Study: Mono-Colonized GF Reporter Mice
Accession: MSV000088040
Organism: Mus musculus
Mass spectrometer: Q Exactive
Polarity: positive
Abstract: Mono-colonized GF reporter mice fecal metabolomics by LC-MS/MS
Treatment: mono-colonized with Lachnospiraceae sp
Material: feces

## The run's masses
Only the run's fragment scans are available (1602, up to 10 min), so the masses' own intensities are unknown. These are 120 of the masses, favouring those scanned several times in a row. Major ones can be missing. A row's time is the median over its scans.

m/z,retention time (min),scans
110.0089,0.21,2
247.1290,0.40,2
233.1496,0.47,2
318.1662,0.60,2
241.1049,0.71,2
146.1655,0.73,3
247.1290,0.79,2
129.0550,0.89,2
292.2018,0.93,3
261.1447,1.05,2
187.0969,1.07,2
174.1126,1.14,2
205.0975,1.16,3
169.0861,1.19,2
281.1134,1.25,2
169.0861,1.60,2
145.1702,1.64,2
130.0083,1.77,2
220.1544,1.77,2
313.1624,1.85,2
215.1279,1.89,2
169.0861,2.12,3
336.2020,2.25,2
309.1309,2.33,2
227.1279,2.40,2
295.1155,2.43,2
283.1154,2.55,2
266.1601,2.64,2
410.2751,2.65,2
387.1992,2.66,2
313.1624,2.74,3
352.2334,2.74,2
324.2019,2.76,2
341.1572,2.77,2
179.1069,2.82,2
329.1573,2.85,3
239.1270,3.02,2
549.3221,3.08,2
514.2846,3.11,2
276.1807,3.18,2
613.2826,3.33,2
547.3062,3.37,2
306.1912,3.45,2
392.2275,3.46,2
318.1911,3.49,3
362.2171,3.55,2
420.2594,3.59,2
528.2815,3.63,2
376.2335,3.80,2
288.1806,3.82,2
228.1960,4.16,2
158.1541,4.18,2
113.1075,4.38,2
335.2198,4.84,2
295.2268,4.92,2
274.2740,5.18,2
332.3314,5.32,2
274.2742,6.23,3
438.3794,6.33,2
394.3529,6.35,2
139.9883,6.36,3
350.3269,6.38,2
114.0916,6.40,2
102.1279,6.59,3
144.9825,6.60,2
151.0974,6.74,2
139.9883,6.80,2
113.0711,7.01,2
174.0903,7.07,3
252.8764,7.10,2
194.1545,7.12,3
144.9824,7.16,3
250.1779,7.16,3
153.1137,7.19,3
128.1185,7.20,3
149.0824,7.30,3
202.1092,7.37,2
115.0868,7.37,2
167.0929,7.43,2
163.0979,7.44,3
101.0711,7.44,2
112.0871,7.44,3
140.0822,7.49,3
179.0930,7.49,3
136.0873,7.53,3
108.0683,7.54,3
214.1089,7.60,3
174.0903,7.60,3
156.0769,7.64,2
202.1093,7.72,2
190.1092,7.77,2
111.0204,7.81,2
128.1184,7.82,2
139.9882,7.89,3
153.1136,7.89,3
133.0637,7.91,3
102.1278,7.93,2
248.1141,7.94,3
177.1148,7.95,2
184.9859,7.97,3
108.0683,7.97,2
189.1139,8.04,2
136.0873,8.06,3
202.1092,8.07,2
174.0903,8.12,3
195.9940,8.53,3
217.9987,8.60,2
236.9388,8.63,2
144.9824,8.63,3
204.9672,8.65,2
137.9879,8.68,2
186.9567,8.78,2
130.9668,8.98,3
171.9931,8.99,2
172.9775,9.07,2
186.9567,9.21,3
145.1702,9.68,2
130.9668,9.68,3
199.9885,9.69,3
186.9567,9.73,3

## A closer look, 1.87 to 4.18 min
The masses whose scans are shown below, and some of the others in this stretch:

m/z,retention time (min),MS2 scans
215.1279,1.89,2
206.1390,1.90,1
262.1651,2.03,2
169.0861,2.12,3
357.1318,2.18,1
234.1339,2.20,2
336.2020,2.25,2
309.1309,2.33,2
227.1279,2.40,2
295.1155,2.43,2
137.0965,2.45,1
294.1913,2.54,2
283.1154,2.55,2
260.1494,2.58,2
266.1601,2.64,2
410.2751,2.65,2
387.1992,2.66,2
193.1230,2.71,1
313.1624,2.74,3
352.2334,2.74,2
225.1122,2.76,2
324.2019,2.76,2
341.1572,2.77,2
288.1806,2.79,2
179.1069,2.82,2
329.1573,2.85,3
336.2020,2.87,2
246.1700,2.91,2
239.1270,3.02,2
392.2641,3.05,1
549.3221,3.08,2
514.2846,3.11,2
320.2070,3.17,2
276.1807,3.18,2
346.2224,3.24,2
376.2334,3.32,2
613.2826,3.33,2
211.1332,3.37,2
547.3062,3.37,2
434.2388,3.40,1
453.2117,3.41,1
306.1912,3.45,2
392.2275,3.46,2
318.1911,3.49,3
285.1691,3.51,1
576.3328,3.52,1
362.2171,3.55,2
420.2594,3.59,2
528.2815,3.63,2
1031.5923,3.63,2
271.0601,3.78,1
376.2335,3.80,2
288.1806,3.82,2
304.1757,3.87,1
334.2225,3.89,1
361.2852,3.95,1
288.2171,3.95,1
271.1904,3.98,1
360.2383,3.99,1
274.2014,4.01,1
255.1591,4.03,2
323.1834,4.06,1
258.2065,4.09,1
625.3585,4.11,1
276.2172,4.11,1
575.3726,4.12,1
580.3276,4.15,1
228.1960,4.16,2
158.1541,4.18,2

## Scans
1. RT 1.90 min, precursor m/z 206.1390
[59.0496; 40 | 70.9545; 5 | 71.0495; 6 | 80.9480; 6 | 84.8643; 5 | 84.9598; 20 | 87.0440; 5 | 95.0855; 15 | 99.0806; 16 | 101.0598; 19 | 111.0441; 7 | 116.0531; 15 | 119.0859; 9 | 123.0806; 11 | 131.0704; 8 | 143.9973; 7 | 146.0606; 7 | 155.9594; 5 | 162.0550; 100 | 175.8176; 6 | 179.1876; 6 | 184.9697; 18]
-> Composition C9H20NO4+; not identified further. Another ion of the same compound would help confirm this. Much of the strong signal is not assigned to this ion.

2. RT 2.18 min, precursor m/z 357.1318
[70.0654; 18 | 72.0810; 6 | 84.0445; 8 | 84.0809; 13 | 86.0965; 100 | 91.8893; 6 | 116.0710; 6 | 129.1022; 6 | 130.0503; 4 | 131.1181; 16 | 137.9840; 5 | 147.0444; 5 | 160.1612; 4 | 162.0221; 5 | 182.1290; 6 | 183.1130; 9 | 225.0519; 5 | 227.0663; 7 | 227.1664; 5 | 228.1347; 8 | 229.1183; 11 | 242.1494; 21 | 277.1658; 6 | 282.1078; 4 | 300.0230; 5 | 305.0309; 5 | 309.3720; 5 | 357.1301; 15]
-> By mass alone: 131.1181 C6H15N2O+, 129.1022 C6H13N2O+, 116.0710 C5H10NO2+, 86.0965 C5H12N+, 84.0809 C5H10N+, 84.0445 C4H6NO+, 72.0810 C4H10N+, 70.0654 C4H8N+. Commonly read as 86.0965 (leucine or isoleucine immonium), 70.0654 (proline immonium), though other structures fit. No formula scored well. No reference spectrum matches.

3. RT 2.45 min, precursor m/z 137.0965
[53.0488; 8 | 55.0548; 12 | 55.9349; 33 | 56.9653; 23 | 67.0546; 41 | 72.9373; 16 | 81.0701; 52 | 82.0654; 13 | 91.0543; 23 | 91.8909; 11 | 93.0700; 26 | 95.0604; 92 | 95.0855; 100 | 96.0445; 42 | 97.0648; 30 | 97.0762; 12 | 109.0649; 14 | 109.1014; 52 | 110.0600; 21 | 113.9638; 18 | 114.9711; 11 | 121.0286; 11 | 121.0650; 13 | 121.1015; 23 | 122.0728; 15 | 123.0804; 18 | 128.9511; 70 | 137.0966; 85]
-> Composition C9H13O+; not identified further.

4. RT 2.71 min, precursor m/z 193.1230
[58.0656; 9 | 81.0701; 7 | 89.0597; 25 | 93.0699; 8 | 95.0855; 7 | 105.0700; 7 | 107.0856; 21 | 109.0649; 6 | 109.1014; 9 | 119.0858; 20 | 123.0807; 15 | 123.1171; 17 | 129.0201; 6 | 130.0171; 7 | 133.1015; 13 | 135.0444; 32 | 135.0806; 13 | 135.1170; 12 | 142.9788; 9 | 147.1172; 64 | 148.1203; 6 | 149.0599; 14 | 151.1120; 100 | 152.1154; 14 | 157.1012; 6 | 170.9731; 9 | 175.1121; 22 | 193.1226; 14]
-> Ion C12H17O2+, likely [M+H]+ of C12H16O2; structure open.
Fragment ions:
81.0701: C6H9+
93.0699: C7H9+
95.0855: C7H11+ (C5H6O2 lost)
105.0700: C8H9+ (C4H8O2 lost)
107.0856: C8H11+ (C4H6O2 lost)
109.0649: C7H9O+ (C5H8O lost)
109.1014: C8H13+ (C4H4O2 lost)
119.0858: C9H11+ (C3H6O2 lost)
123.0807: C8H11O+ (C4H6O lost)
123.1171: C9H15+ (C3H2O2 lost)
133.1015: C10H13+ (C2H4O2 lost)
135.0444: C8H7O2+ (C4H10 lost)
135.0806: C9H11O+ (C3H6O lost)
135.1170: C10H15+ (C2H2O2 lost)
147.1172: C11H15+ (CH2O2 lost)
149.0599: C9H9O2+ (C3H8 lost)
151.1120: C10H15O+ (C2H2O lost)
157.1012: C12H13+ (2 H2O lost)
175.1121: C12H15O+ (H2O lost)
193.1226: C12H17O2+ (precursor)

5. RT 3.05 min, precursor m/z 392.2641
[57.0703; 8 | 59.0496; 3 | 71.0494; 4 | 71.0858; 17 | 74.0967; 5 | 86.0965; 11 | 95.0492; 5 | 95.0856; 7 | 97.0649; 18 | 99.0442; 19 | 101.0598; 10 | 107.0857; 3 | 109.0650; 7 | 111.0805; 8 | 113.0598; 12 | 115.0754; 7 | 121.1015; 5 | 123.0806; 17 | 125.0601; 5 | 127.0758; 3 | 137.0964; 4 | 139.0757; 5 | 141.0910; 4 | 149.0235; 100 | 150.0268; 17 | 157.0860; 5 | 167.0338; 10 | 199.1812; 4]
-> Ion C19H38NO7+, likely [M+NH4]+ of C19H34O7; structure open.
Fragment ions:
57.0703: C4H9+
71.0858: C5H11+
95.0492: C6H7O+
95.0856: C7H11+
97.0649: C6H9O+
99.0442: C5H7O2+
101.0598: C5H9O2+
109.0650: C7H9O+
111.0805: C7H11O+
113.0598: C6H9O2+
115.0754: C6H11O2+
121.1015: C9H13+
123.0806: C8H11O+
125.0601: C7H9O2+
137.0964: C9H13O+
139.0757: C8H11O2+
149.0235: C8H5O3+
157.0860: C8H13O3+
167.0338: C8H7O4+

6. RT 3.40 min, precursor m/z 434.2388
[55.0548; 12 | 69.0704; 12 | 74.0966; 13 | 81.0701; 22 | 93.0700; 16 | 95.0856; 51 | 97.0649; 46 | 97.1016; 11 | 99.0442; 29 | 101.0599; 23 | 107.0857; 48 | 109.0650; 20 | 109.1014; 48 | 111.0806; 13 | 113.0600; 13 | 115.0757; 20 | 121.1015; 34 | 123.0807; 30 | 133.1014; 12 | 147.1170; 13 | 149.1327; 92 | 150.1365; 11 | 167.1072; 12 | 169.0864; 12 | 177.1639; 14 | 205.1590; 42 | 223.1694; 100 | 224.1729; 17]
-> Ion C20H36NO9+, likely [M+NH4]+ of C20H32O9; structure open.
Fragment ions:
55.0548: C4H7+
69.0704: C5H9+
81.0701: C6H9+
93.0700: C7H9+
95.0856: C7H11+
97.0649: C6H9O+
97.1016: C7H13+
99.0442: C5H7O2+
101.0599: C5H9O2+
107.0857: C8H11+
109.0650: C7H9O+
109.1014: C8H13+
111.0806: C7H11O+
113.0600: C6H9O2+
115.0757: C6H11O2+
121.1015: C9H13+
123.0807: C8H11O+
133.1014: C10H13+
147.1170: C11H15+
149.1327: C11H17+
167.1072: C10H15O2+
169.0864: C9H13O3+
177.1639: C13H21+
205.1590: C14H21O+
223.1694: C14H23O2+

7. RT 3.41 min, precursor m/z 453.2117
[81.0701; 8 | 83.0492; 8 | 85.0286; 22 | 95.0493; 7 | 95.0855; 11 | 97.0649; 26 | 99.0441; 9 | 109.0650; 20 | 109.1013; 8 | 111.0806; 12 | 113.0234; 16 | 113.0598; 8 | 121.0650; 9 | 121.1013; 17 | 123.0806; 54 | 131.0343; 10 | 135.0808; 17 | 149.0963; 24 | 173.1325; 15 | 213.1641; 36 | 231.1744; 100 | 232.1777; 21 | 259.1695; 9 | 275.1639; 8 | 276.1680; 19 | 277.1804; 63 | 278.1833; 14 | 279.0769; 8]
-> Ion C23H33O9+, likely [M+H]+ of C23H32O9; structure open.
Fragment ions:
81.0701: C6H9+
83.0492: C5H7O+
85.0286: C4H5O2+
95.0493: C6H7O+
95.0855: C7H11+
97.0649: C6H9O+
99.0441: C5H7O2+
109.0650: C7H9O+
109.1013: C8H13+
111.0806: C7H11O+
113.0234: C5H5O3+
113.0598: C6H9O2+
121.0650: C8H9O+
121.1013: C9H13+
123.0806: C8H11O+
131.0343: C5H7O4+
135.0808: C9H11O+
149.0963: C10H13O+
173.1325: C13H17+
213.1641: C16H21+
231.1744: C16H23O+
259.1695: C17H23O2+
275.1639: C17H23O3+
277.1804: C17H25O3+
Chance of each structure for C23H32O9 [M+H]+:
CC1(C(=O)OC2OC(C(=O)O)C(O)C(O)C2O)CCCC2(C)C3CCC(=O)C=C3CCC12 (in silico) (0.14)
something else (0.86)

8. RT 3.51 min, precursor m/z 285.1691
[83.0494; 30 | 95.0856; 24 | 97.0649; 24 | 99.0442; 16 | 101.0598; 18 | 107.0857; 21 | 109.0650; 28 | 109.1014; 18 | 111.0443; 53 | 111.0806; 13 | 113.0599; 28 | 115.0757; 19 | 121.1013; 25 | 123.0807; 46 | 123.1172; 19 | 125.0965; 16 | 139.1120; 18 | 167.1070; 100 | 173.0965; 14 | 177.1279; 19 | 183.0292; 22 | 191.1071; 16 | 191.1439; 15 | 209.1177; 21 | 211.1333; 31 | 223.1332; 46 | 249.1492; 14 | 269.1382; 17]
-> Best ion formula, uncertain: C15H25O5+.
Fragment ions:
83.0494: C5H7O+
95.0856: C7H11+
97.0649: C6H9O+
99.0442: C5H7O2+
101.0598: C5H9O2+
107.0857: C8H11+
109.0650: C7H9O+
109.1014: C8H13+
111.0443: C6H7O2+
111.0806: C7H11O+
113.0599: C6H9O2+
115.0757: C6H11O2+
121.1013: C9H13+
123.0807: C8H11O+
123.1172: C9H15+
125.0965: C8H13O+
139.1120: C9H15O+
167.1070: C10H15O2+
173.0965: C12H13O+
177.1279: C12H17O+
191.1071: C12H15O2+
191.1439: C13H19O+ (C2H6O4 lost)
209.1177: C12H17O3+ (C3H8O2 lost)
211.1333: C12H19O3+ (C3H6O2 lost)
223.1332: C13H19O3+ (C2H6O2 lost)
249.1492: C15H21O3+ (2 H2O lost)
269.1382: C14H21O5+ (CH4 lost)

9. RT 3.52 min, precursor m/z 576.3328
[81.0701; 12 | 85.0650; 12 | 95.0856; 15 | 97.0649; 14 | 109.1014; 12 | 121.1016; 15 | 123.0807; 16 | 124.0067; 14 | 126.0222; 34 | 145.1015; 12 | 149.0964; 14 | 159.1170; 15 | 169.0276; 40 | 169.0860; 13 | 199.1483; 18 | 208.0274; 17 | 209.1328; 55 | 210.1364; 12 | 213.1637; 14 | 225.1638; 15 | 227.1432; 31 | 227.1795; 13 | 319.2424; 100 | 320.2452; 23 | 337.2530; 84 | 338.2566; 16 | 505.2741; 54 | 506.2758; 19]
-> By mass alone: 159.1170 C12H15+, 149.0964 C10H13O+, 145.1015 C11H13+, 123.0807 C8H11O+, 121.1016 C9H13+, 109.1014 C8H13+, 97.0649 C6H9O+, 95.0856 C7H11+, 85.0650 C5H9O+, 81.0701 C6H9+. No formula scored well. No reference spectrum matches.

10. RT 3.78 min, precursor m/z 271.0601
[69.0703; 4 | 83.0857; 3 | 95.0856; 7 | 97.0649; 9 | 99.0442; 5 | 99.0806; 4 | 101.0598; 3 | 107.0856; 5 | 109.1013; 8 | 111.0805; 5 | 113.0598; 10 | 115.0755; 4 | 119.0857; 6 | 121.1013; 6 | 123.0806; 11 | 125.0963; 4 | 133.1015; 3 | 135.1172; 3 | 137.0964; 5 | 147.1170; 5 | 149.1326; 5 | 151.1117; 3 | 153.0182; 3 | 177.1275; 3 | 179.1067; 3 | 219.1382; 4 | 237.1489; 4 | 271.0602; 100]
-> Best ion formula, uncertain: C15H11O5+. This scan alone may not settle the call.

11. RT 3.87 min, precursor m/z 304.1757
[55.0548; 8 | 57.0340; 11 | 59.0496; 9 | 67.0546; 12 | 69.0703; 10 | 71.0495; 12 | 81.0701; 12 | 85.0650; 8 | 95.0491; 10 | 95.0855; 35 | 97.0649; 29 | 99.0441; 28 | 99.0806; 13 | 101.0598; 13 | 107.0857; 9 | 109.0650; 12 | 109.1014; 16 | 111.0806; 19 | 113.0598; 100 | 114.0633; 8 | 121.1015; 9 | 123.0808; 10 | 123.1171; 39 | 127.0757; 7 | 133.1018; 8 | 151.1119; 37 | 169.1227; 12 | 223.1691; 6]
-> Best ion formula, uncertain: C14H26NO6+.
Fragment ions:
55.0548: C4H7+
57.0340: C3H5O+
59.0496: C3H7O+
67.0546: C5H7+
69.0703: C5H9+
71.0495: C4H7O+
81.0701: C6H9+
85.0650: C5H9O+
95.0491: C6H7O+
95.0855: C7H11+
97.0649: C6H9O+
99.0441: C5H7O2+
99.0806: C6H11O+
101.0598: C5H9O2+
107.0857: C8H11+
109.0650: C7H9O+
109.1014: C8H13+
111.0806: C7H11O+
113.0598: C6H9O2+
121.1015: C9H13+
123.0808: C8H11O+
123.1171: C9H15+
127.0757: C7H11O2+
133.1018: C10H13+
151.1119: C10H15O+
169.1227: C10H17O2+

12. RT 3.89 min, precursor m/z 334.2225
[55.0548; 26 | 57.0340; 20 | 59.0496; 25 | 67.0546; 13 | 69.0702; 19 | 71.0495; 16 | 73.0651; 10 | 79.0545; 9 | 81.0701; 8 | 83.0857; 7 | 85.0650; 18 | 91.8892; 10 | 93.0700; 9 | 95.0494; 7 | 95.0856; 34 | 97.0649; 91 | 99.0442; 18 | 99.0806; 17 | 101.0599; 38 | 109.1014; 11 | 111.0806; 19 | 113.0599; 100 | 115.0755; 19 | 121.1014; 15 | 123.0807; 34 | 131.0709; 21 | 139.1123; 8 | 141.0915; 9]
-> Ion C16H32NO6+, likely [M+NH4]+ of C16H28O6; structure open.
Fragment ions:
55.0548: C4H7+
57.0340: C3H5O+
59.0496: C3H7O+
67.0546: C5H7+
69.0702: C5H9+
71.0495: C4H7O+
73.0651: C4H9O+
79.0545: C6H7+
81.0701: C6H9+
83.0857: C6H11+
85.0650: C5H9O+
93.0700: C7H9+
95.0494: C6H7O+
95.0856: C7H11+
97.0649: C6H9O+
99.0442: C5H7O2+
99.0806: C6H11O+
101.0599: C5H9O2+
109.1014: C8H13+
111.0806: C7H11O+
113.0599: C6H9O2+
115.0755: C6H11O2+
121.1014: C9H13+
123.0807: C8H11O+
131.0709: C6H11O3+
139.1123: C9H15O+
141.0915: C8H13O2+

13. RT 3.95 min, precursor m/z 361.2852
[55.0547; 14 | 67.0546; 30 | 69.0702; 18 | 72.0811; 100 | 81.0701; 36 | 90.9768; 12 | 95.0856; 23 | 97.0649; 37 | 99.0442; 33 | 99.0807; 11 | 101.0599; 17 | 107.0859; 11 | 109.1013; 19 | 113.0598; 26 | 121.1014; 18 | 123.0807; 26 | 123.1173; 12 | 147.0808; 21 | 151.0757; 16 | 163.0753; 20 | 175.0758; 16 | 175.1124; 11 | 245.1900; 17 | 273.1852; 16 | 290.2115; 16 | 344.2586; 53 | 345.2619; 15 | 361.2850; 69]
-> Best ion formula, uncertain: C22H37N2O2+.
Fragment ions:
55.0547: C4H7+
67.0546: C5H7+
69.0702: C5H9+
72.0811: C4H10N+
81.0701: C6H9+
95.0856: C7H11+
97.0649: C6H9O+
99.0442: C5H7O2+
99.0807: C6H11O+
101.0599: C5H9O2+
107.0859: C8H11+
109.1013: C8H13+
113.0598: C6H9O2+
121.1014: C9H13+
123.0807: C8H11O+
123.1173: C9H15+
147.0808: C10H11O+
151.0757: C9H11O2+
163.0753: C10H11O2+
175.0758: C11H11O2+
175.1124: C12H15O+
245.1900: C17H25O+
273.1852: C18H25O2+ (C4H12N2 lost)
290.2115: C18H28NO2+ (C4H9N lost)
344.2586: C22H34NO2+ (NH3 lost)
361.2850: C22H37N2O2+ (precursor)

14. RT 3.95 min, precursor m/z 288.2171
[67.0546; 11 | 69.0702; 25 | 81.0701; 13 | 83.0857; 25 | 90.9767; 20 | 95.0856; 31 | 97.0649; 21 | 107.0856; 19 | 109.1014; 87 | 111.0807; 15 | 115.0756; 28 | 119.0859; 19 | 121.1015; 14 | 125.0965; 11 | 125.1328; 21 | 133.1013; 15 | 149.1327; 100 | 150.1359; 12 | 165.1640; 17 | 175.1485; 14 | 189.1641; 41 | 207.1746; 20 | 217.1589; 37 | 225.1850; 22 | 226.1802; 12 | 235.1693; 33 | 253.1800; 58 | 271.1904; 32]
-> Ion C15H30NO4+, likely [M+NH4]+ of C15H26O4; structure open.
Fragment ions:
67.0546: C5H7+
69.0702: C5H9+
81.0701: C6H9+
83.0857: C6H11+
95.0856: C7H11+
97.0649: C6H9O+
107.0856: C8H11+
109.1014: C8H13+
111.0807: C7H11O+
115.0756: C6H11O2+
119.0859: C9H11+
121.1015: C9H13+
125.0965: C8H13O+
125.1328: C9H17+
133.1013: C10H13+
149.1327: C11H17+
165.1640: C12H21+
175.1485: C13H19+
189.1641: C14H21+
207.1746: C14H23O+
217.1589: C15H21O+
225.1850: C14H25O2+ (CH5NO2 lost)
226.1802: C13H24NO2+ (C2H6O2 lost)
235.1693: C15H23O2+ (2 H2O + NH3 lost)
253.1800: C15H25O3+ (H2O + NH3 lost)
271.1904: C15H27O4+ (NH3 lost)

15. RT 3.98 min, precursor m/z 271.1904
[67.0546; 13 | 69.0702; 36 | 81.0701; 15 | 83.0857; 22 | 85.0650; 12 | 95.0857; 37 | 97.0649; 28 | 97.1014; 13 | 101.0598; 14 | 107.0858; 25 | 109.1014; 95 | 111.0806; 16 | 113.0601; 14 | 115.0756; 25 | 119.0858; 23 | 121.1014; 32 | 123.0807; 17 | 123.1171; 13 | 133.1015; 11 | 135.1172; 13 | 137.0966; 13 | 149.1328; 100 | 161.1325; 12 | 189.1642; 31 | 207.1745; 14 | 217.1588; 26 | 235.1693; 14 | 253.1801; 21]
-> Elutes with scan 14, and the two masses fit one molecule, C15H26O4, as [M+NH4]+ there and [M+H]+ here. So this ion is probably C15H27O4+.
Fragment ions:
67.0546: C5H7+
69.0702: C5H9+
81.0701: C6H9+
83.0857: C6H11+
85.0650: C5H9O+
95.0857: C7H11+
97.0649: C6H9O+
97.1014: C7H13+
101.0598: C5H9O2+
107.0858: C8H11+
109.1014: C8H13+
111.0806: C7H11O+
113.0601: C6H9O2+
115.0756: C6H11O2+
119.0858: C9H11+
121.1014: C9H13+
123.0807: C8H11O+
123.1171: C9H15+
133.1015: C10H13+
135.1172: C10H15+
137.0966: C9H13O+
149.1328: C11H17+
161.1325: C12H17+
189.1642: C14H21+
207.1745: C14H23O+ (CH2O2 + H2O lost)
217.1588: C15H21O+ (3 H2O lost)
235.1693: C15H23O2+ (2 H2O lost)
253.1801: C15H25O3+ (H2O lost)

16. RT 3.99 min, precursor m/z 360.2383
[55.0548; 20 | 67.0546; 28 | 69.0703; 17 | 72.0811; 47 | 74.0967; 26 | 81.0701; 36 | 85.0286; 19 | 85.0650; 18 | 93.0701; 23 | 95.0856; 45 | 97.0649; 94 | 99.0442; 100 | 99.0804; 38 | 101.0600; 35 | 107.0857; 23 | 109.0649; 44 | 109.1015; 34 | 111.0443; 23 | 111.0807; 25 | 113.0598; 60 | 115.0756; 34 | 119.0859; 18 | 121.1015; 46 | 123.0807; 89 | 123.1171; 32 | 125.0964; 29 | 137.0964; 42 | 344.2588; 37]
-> Composition C18H34NO6+; not identified further.
Fragment ions:
55.0548: C4H7+
67.0546: C5H7+
69.0703: C5H9+
81.0701: C6H9+
85.0286: C4H5O2+
85.0650: C5H9O+
93.0701: C7H9+
95.0856: C7H11+
97.0649: C6H9O+
99.0442: C5H7O2+
99.0804: C6H11O+
101.0600: C5H9O2+
107.0857: C8H11+
109.0649: C7H9O+
109.1015: C8H13+
111.0443: C6H7O2+
111.0807: C7H11O+
113.0598: C6H9O2+
115.0756: C6H11O2+
119.0859: C9H11+
121.1015: C9H13+
123.0807: C8H11O+
123.1171: C9H15+
125.0964: C8H13O+
137.0964: C9H13O+

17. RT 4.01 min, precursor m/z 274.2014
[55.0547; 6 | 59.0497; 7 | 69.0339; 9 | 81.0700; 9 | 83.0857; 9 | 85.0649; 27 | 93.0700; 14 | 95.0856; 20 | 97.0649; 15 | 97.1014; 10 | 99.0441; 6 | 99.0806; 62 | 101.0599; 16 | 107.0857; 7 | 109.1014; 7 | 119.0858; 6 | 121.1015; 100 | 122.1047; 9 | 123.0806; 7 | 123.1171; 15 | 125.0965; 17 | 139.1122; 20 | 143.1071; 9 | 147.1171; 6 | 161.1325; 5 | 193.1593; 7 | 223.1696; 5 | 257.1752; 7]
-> Composition C14H28NO4+; not identified further.
Fragment ions:
55.0547: C4H7+
59.0497: C3H7O+
69.0339: C4H5O+
81.0700: C6H9+
83.0857: C6H11+
85.0649: C5H9O+
93.0700: C7H9+
95.0856: C7H11+
97.0649: C6H9O+
97.1014: C7H13+
99.0441: C5H7O2+
99.0806: C6H11O+
101.0599: C5H9O2+
107.0857: C8H11+
109.1014: C8H13+
119.0858: C9H11+
121.1015: C9H13+
123.0806: C8H11O+
123.1171: C9H15+
125.0965: C8H13O+
139.1122: C9H15O+
143.1071: C8H15O2+
147.1171: C11H15+
161.1325: C12H17+
193.1593: C13H21O+
257.1752: C14H25O4+ (NH3 lost)

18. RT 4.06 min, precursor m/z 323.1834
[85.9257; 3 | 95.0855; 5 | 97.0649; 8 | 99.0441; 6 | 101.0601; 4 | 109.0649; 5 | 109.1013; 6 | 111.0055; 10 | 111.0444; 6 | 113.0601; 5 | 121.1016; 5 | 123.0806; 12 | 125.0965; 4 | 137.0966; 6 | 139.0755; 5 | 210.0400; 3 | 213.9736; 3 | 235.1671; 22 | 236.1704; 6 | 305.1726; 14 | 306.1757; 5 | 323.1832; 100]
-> Ion C16H28NaO5+, likely [M+Na]+ of C16H28O5; structure open.
Fragment ions:
95.0855: C7H11+
97.0649: C6H9O+
99.0441: C5H7O2+
101.0601: C5H9O2+
109.0649: C7H9O+
109.1013: C8H13+
111.0055: C3H4NaO3+
111.0444: C6H7O2+
113.0601: C6H9O2+
121.1016: C9H13+
123.0806: C8H11O+
125.0965: C8H13O+
137.0966: C9H13O+
139.0755: C8H11O2+
235.1671: C13H24NaO2+ (C3H4O3 lost)
305.1726: C16H26NaO4+ (H2O lost)
323.1832: C16H28NaO5+ (precursor)

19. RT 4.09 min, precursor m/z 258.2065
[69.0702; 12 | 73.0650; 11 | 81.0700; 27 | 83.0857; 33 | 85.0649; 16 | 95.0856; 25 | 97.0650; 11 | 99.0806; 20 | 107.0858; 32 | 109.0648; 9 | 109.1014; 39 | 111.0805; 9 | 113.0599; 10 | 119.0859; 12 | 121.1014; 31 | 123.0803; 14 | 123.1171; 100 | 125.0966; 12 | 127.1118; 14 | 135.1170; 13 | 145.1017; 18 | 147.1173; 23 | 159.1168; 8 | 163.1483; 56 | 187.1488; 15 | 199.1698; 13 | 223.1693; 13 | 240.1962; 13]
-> Ion C14H28NO3+, likely [M+NH4]+ of C14H24O3; structure open.
Fragment ions:
69.0702: C5H9+
73.0650: C4H9O+
81.0700: C6H9+
83.0857: C6H11+
85.0649: C5H9O+
95.0856: C7H11+
97.0650: C6H9O+
99.0806: C6H11O+
107.0858: C8H11+
109.0648: C7H9O+
109.1014: C8H13+
111.0805: C7H11O+
113.0599: C6H9O2+
119.0859: C9H11+
121.1014: C9H13+
123.0803: C8H11O+
123.1171: C9H15+
125.0966: C8H13O+
127.1118: C8H15O+
135.1170: C10H15+
145.1017: C11H13+
147.1173: C11H15+
159.1168: C12H15+
163.1483: C12H19+
187.1488: C14H19+
199.1698: C12H23O2+ (C2H5NO lost)
223.1693: C14H23O2+ (H2O + NH3 lost)
240.1962: C14H26NO2+ (H2O lost)

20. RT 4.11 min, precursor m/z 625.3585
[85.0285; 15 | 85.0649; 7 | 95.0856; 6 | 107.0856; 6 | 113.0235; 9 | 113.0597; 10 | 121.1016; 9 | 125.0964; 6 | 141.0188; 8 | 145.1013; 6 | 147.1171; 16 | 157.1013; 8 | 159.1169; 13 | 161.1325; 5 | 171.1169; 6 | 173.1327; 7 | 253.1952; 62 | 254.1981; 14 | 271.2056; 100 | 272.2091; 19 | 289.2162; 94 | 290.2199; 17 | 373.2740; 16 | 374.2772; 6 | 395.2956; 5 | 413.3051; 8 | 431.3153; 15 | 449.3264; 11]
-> Ion C33H53O11+, likely [M+H]+ of C33H52O11; structure open. Class: Steroids and steroid derivatives.
Fragment ions:
85.0285: C4H5O2+
85.0649: C5H9O+
95.0856: C7H11+
107.0856: C8H11+
113.0235: C5H5O3+
113.0597: C6H9O2+
121.1016: C9H13+
125.0964: C8H13O+
141.0188: C6H5O4+
145.1013: C11H13+
147.1171: C11H15+
157.1013: C12H13+
159.1169: C12H15+
161.1325: C12H17+
171.1169: C13H15+
173.1327: C13H17+
253.1952: C19H25+
271.2056: C19H27O+
289.2162: C19H29O2+
373.2740: C24H37O3+
395.2956: C27H39O2+
413.3051: C27H41O3+
431.3153: C27H43O4+
449.3264: C27H45O5+

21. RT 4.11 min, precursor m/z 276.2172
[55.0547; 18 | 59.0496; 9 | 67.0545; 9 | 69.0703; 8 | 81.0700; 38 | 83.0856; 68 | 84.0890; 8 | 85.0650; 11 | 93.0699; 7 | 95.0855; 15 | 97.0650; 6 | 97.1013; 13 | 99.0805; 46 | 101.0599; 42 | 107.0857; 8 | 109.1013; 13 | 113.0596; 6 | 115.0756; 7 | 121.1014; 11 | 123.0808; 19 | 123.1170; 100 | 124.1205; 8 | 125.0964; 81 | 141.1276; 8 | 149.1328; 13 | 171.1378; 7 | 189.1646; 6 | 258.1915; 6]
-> Ion C14H30NO4+, likely [M+NH4]+ of C14H26O4; structure open.
Fragment ions:
55.0547: C4H7+
59.0496: C3H7O+
67.0545: C5H7+
69.0703: C5H9+
81.0700: C6H9+
83.0856: C6H11+
85.0650: C5H9O+
93.0699: C7H9+
95.0855: C7H11+
97.0650: C6H9O+
97.1013: C7H13+
99.0805: C6H11O+
101.0599: C5H9O2+
107.0857: C8H11+
109.1013: C8H13+
113.0596: C6H9O2+
115.0756: C6H11O2+
121.1014: C9H13+
123.0808: C8H11O+
123.1170: C9H15+
125.0964: C8H13O+
141.1276: C9H17O+
149.1328: C11H17+
171.1378: C10H19O2+

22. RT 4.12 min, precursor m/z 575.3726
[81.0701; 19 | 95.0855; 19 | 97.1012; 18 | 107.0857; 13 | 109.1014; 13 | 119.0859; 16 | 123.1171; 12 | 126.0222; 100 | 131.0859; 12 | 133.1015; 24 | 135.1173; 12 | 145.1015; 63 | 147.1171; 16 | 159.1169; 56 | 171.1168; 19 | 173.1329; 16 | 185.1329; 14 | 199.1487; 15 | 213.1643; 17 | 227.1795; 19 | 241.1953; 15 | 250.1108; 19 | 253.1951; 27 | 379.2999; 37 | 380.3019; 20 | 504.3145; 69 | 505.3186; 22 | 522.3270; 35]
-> [M+NH4]+ of C29H51NO7S; a weak lead is CC(CCCC(C)C1CCC2C3C(O)CC4CC(O)CCC4(C)C3CC(O)C12C)C(=O)NCCS(=O)(=O)O or something close to it. Class: Steroids and steroid derivatives.
Fragment ions:
81.0701: C6H9+
95.0855: C7H11+
97.1012: C7H13+
107.0857: C8H11+
109.1014: C8H13+
119.0859: C9H11+
123.1171: C9H15+
126.0222: C2H8NO3S+
131.0859: C10H11+
133.1015: C10H13+
135.1173: C10H15+
145.1015: C11H13+
147.1171: C11H15+
159.1169: C12H15+
171.1168: C13H15+
173.1329: C13H17+
185.1329: C14H17+
199.1487: C15H19+
213.1643: C16H21+
227.1795: C17H23+
241.1953: C18H25+
250.1108: C10H20NO4S+
253.1951: C19H25+
380.3019: C19H42NO6+
504.3145: C29H46NO4S+
522.3270: C29H48NO5S+ (2 H2O + NH3 lost)
Chance of each structure for C29H51NO7S [M+NH4]+:
CC(CCCC(C)C1CCC2C3C(O)CC4CC(O)CCC4(C)C3CC(O)C12C)C(=O)NCCS(=O)(=O)O (0.27)
CC(CCCC(C)C1CCC2C3C(O)CC4CC(O)CC(O)C4(C)C3CCC12C)C(=O)NCCS(=O)(=O)O (0.03)
something else (0.70)

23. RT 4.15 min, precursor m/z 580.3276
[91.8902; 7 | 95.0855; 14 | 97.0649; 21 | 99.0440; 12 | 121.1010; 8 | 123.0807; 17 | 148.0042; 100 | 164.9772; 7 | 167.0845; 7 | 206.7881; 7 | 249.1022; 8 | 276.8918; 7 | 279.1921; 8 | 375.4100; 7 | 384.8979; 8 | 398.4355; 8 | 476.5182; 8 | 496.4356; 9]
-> Comes out with scan 22, and the two masses fit one molecule, C29H51NO7S, as [M+NH4]+ there and [M+Na]+ here. [M+Na]+ of C29H51NO7S; a weak lead is CC(CCCC(C)C1CCC2C3C(O)CC4CC(O)CCC4(C)C3CC(O)C12C)C(=O)NCCS(=O)(=O)O or something close to it. Another ion of the same compound would help confirm this.
Fragment ions:
95.0855: C7H11+
97.0649: C6H9O+
99.0440: C5H7O2+
121.1010: C9H13+
123.0807: C8H11O+

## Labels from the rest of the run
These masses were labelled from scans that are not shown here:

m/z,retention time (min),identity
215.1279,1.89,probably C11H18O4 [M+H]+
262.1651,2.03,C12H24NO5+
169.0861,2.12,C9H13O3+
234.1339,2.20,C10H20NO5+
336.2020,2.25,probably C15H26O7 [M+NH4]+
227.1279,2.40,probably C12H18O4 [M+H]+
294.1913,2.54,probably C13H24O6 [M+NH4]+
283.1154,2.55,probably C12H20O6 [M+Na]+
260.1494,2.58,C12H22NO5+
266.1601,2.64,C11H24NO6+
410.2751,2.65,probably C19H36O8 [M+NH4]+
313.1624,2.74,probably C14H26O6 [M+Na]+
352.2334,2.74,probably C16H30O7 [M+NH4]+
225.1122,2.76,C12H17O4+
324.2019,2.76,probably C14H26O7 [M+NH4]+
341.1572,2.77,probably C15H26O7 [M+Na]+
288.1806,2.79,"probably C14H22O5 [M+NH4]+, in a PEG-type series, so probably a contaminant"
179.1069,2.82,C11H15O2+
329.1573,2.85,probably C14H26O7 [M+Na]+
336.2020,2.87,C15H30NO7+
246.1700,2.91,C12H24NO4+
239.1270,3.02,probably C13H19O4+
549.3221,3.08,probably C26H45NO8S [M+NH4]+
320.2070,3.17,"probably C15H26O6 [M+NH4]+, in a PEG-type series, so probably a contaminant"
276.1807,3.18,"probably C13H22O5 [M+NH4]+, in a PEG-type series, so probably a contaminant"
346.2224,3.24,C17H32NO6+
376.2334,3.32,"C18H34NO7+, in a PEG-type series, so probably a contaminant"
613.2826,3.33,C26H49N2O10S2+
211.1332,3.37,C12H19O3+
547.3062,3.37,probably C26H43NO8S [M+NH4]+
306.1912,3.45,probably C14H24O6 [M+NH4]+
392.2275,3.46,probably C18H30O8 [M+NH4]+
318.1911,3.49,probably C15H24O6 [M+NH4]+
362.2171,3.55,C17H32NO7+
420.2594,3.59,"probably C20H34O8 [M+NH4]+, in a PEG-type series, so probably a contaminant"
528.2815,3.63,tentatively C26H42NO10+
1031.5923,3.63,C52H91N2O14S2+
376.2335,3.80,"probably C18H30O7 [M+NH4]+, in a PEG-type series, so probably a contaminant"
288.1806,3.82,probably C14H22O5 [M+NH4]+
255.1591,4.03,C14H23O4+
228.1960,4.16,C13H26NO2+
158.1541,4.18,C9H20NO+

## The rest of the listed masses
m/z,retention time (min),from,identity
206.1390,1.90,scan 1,probably C9H20NO4+ (the spectrum may be mixed)
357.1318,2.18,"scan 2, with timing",probably [M+K]+ of the molecule that gives 336.2020 (C15H26O7)
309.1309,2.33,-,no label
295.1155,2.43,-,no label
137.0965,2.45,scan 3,probably C9H13O+
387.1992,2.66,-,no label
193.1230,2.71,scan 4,probably C12H16O2 [M+H]+
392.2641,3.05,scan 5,probably C19H34O7 [M+NH4]+
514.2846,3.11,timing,probably [M+H-H2O]+ of the molecule that gives 549.3221 (C26H45NO8S)
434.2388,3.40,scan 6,probably C20H32O9 [M+NH4]+
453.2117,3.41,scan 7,probably C23H32O9 [M+H]+
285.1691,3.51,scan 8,tentatively C15H25O5+
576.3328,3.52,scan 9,no label
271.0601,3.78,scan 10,tentatively C15H11O5+
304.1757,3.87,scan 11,tentatively C14H26NO6+
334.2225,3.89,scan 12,probably C16H28O6 [M+NH4]+
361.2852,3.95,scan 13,tentatively C22H37N2O2+
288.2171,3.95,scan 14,probably C15H26O4 [M+NH4]+
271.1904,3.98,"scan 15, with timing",probably [M+H]+ of the molecule that gives 288.2171 (C15H26O4)
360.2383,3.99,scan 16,C18H34NO6+
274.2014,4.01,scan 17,C14H28NO4+
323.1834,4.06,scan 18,probably C16H28O5 [M+Na]+
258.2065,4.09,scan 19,probably C14H24O3 [M+NH4]+
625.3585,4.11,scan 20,probably C33H52O11 [M+H]+
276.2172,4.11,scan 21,probably C14H26O4 [M+NH4]+
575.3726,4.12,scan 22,"tentatively CC(CCCC(C)C1CCC2C3C(O)CC4CC(O)CCC4(C)C3CC(O)C12C)C(=O)NCCS(=O)(=O)O or an isomer, C29H51NO7S [M+NH4]+"
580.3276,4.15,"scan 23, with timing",probably [M+Na]+ of the molecule that gives 575.3726 (C29H51NO7S)

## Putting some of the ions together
- At 2.25 min, 2 masses probably come from one molecule, C15H26O7: 336.2020 [M+NH4]+ and 357.1318 [M+K]+.
- At 3.08 min, 2 masses probably come from one molecule, C26H45NO8S: 549.3221 [M+NH4]+ and 514.2846 [M+H-H2O]+.
- At 3.95 min, 2 masses probably come from one molecule, C15H26O4: 288.2171 [M+NH4]+ and 271.1904 [M+H]+.
- At 4.12 min, 2 masses probably come from one molecule, tentatively CC(CCCC(C)C1CCC2C3C(O)CC4CC(O)CCC4(C)C3CC(O)C12C)C(=O)NCCS(=O)(=O)O or an isomer (C29H51NO7S): 575.3726 [M+NH4]+ and 580.3276 [M+Na]+.